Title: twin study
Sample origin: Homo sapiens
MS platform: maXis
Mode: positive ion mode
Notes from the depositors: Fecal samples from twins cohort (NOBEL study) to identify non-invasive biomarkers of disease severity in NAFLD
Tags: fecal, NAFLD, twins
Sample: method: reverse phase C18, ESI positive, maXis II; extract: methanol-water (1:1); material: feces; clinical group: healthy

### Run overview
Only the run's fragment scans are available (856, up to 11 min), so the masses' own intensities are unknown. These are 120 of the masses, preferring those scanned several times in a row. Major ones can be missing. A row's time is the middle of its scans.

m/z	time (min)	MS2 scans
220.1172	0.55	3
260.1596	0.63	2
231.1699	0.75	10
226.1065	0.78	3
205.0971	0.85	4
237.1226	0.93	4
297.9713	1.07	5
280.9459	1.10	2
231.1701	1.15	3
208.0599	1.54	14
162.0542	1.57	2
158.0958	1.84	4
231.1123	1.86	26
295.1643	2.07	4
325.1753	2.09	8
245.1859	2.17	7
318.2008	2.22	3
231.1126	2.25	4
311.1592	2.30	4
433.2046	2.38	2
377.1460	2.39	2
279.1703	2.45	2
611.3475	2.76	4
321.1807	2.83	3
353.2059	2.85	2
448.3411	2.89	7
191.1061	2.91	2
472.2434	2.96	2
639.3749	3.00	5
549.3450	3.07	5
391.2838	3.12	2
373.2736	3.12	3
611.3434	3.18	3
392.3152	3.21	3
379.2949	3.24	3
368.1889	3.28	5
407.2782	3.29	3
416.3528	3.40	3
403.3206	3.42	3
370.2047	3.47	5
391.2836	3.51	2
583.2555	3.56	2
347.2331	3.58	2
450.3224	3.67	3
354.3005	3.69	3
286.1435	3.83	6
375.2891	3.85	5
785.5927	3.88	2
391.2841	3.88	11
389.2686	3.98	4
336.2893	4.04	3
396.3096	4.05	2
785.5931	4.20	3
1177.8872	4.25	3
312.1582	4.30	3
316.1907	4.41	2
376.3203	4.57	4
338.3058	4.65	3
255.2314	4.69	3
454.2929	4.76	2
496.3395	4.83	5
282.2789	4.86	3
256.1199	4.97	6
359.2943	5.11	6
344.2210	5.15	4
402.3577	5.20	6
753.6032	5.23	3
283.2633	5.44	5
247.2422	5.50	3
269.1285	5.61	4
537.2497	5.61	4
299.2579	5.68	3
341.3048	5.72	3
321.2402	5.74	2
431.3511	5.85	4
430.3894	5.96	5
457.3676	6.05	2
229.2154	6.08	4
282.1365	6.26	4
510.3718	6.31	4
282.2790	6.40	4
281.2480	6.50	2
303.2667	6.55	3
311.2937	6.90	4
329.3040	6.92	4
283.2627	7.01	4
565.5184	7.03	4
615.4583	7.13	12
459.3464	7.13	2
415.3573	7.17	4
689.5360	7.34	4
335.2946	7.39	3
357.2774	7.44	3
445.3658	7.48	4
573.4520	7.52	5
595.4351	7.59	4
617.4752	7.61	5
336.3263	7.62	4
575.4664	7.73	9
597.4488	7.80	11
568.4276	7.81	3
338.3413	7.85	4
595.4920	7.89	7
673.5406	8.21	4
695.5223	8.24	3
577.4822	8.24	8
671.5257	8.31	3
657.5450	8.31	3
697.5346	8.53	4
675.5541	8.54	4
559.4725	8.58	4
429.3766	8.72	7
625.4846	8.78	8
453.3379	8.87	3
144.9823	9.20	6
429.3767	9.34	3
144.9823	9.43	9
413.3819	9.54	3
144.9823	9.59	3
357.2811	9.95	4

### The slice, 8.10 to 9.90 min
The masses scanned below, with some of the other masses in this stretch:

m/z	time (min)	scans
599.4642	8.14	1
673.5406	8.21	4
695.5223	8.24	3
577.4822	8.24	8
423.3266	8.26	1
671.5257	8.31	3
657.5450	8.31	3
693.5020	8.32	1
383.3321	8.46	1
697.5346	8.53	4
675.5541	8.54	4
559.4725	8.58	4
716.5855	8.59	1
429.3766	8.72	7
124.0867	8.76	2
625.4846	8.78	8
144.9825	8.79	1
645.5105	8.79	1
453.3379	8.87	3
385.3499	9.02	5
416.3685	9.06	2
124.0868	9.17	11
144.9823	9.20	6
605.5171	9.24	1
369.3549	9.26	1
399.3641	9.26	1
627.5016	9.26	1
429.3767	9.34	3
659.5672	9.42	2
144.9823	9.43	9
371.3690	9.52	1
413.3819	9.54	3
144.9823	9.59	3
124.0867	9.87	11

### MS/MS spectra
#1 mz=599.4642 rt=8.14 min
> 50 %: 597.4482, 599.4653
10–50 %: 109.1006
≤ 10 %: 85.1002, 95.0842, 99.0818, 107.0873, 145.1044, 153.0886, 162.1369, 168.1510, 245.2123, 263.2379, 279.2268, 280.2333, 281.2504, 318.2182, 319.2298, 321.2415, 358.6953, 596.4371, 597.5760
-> Tentative composition C36H64NaO5+. Another ion of the same compound would help confirm this.

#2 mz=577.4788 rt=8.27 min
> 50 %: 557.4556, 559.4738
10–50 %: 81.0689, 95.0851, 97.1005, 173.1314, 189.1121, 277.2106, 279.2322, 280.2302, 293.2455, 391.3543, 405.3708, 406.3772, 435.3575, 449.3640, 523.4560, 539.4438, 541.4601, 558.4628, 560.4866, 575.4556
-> Tentative composition C36H65O5+. This scan alone may not settle the call.

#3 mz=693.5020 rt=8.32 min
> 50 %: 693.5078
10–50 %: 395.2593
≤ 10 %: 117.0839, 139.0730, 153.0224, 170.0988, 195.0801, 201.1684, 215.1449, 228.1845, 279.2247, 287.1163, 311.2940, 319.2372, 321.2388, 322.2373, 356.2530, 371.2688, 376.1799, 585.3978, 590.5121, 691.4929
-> Tentative composition C42H70NaO6+. Another ion of the same compound would help confirm this.

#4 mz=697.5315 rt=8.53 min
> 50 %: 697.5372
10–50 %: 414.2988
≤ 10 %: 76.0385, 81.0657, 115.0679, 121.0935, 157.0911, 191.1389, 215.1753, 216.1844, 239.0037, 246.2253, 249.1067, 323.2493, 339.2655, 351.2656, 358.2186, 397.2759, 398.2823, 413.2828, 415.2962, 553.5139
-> By mass alone: 76.0385 C2H6NO2+. No confident formula. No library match.

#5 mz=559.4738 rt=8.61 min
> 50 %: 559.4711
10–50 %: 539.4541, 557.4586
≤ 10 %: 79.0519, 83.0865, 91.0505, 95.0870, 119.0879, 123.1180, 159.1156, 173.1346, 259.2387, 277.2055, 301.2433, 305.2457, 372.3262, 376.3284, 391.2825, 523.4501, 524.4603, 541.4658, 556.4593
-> Tentative composition C36H63O4+. This scan alone may not settle the call.

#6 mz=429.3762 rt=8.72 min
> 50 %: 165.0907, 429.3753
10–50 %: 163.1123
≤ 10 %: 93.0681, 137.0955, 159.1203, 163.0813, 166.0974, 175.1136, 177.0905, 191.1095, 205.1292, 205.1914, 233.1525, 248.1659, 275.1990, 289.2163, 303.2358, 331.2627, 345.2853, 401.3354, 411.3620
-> Ranked ion formulas (unconfirmed): C26H53O2S+, score 0.10. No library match.

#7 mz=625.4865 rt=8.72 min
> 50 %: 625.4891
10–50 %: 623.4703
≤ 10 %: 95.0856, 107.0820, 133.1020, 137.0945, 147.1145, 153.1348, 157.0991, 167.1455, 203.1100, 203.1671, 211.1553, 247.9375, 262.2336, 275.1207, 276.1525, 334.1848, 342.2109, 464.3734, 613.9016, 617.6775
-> By mass alone: 95.0856 C7H11+. No confident formula. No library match.

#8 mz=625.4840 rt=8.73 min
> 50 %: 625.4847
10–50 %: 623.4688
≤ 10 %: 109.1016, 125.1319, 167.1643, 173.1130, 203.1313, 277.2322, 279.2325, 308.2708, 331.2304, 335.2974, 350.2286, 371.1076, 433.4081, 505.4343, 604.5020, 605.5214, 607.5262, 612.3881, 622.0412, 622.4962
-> By mass alone: 125.1319 C9H17+, 109.1016 C8H13+. No confident formula. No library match.

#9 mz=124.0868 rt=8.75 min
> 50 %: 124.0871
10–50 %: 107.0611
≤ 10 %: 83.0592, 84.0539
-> Composition C6H10N3+; not identified further. This scan alone may not settle the call.

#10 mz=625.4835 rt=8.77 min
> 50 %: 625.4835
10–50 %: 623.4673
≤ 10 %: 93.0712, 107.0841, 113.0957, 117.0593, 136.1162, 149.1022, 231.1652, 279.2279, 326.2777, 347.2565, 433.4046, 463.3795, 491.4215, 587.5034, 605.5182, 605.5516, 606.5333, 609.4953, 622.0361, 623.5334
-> By mass alone: 113.0957 C7H13O+, 107.0841 C8H11+. No confident formula. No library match.

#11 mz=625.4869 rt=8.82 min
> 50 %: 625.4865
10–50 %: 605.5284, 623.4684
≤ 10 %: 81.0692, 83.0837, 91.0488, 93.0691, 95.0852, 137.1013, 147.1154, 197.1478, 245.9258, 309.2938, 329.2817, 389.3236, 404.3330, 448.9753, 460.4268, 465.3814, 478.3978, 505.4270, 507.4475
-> By mass alone: 147.1154 C11H15+, 95.0852 C7H11+, 93.0691 C7H9+, 81.0692 C6H9+. No confident formula. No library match.

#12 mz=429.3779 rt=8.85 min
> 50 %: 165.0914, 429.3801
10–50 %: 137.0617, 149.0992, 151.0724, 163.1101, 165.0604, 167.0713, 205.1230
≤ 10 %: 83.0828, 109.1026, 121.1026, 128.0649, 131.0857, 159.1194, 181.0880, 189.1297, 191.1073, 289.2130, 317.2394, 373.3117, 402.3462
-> Neutral losses: C4H8 to 373.3117. By mass alone: 131.0857 C10H11+. No confident formula. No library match.

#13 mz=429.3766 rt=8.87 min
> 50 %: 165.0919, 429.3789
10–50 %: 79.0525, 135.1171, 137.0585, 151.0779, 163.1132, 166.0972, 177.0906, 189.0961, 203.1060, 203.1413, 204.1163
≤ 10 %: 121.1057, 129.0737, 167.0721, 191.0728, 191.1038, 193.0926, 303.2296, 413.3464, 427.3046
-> By mass alone: 135.1171 C10H15+. No confident formula. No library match.

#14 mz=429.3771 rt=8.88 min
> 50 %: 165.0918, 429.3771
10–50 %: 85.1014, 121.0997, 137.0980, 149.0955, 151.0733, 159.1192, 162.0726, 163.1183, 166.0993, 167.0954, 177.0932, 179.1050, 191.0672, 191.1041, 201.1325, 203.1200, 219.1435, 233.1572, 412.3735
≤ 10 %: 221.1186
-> By mass alone: 121.0997 C9H13+, 85.1014 C6H13+. No confident formula. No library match.

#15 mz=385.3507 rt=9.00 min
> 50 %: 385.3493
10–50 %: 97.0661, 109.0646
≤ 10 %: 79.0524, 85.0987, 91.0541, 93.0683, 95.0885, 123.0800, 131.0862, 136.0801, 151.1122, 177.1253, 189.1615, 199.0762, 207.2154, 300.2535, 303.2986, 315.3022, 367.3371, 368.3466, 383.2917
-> Neutral losses: H2O to 367.3371. By mass alone: 123.0800 C8H11O+, 109.0646 C7H9O+, 91.0541 C7H7+. No confident formula. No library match.

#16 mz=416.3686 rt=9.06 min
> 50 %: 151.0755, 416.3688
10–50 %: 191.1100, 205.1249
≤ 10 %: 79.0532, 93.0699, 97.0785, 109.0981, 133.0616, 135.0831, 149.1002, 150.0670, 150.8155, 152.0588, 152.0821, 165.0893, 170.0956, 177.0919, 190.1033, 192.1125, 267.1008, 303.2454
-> By mass alone: 151.0755 C9H11O2+, 93.0699 C7H9+, 79.0532 C6H7+. No confident formula. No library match.

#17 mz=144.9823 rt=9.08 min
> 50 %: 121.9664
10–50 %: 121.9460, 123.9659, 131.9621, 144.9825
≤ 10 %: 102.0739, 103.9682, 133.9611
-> Likely inorganic or metal-containing ion.

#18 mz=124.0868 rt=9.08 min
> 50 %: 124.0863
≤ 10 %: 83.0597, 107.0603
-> Composition C6H10N3+; not identified further. This scan alone may not settle the call.
Peak formulas, by exact mass:
m/z 124.0863 C6H10N3+ precursor
m/z 107.0603 C6H7N2+
m/z 83.0597 C4H7N2+

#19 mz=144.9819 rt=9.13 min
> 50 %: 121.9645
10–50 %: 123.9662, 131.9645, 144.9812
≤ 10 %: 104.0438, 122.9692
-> Likely inorganic or metal-containing ion.

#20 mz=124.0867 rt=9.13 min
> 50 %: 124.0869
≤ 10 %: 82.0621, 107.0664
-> Tentative composition C6H10N3+. This scan alone may not settle the call.

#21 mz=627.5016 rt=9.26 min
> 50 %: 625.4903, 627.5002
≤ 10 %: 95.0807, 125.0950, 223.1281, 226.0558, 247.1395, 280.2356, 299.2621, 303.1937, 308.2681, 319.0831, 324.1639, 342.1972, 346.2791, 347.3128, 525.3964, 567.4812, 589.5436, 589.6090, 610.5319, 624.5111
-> Tentative composition C37H69N2NaO2P+. Another ion of the same compound would help confirm this.

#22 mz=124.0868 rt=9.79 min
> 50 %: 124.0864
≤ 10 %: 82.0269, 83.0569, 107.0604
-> Composition C6H10N3+; not identified further.

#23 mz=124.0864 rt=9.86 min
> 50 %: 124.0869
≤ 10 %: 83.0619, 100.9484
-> Composition C6H10N3+; not identified further. This scan alone may not settle the call.

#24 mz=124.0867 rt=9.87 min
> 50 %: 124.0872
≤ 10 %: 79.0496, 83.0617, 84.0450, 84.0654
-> Tentative composition C6H10N3+.

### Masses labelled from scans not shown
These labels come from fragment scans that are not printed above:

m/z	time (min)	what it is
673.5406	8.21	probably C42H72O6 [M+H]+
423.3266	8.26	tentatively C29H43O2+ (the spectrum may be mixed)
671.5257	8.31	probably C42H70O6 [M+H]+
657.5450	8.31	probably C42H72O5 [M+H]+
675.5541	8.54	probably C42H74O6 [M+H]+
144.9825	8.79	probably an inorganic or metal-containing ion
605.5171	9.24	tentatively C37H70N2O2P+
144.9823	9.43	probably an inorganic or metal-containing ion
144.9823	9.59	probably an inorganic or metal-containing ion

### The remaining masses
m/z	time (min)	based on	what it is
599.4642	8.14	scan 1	tentatively C36H64NaO5+
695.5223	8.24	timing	probably [M+Na]+ of the molecule that gives 673.5406 (C42H72O6)
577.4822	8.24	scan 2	tentatively C36H65O5+
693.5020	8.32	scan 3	tentatively C42H70NaO6+
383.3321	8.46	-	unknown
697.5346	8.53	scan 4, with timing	probably [M+Na]+ of the molecule that gives 675.5541 (C42H74O6)
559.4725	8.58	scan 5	tentatively C36H63O4+
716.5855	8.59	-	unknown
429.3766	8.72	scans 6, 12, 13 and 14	unknown
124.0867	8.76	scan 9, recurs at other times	probably C6H10N3+ (perhaps background, or a peak's tail)
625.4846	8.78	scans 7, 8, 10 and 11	unknown
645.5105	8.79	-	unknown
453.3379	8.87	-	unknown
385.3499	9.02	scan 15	unknown
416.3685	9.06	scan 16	unknown
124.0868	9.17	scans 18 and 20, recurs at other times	probably C6H10N3+ (perhaps background, or a peak's tail)
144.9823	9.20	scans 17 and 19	probably an inorganic or metal-containing ion
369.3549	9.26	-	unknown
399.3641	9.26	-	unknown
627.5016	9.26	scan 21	tentatively C37H69N2NaO2P+
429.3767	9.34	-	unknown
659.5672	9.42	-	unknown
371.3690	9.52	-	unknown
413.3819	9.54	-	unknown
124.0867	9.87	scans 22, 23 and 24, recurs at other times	probably C6H10N3+ (perhaps background, or a peak's tail)

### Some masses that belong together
- At 8.21 min, 2 masses probably come from one molecule, C42H72O6: 673.5406 [M+H]+ and 695.5223 [M+Na]+.
- At 8.54 min, 2 masses probably come from one molecule, C42H74O6: 675.5541 [M+H]+ and 697.5346 [M+Na]+.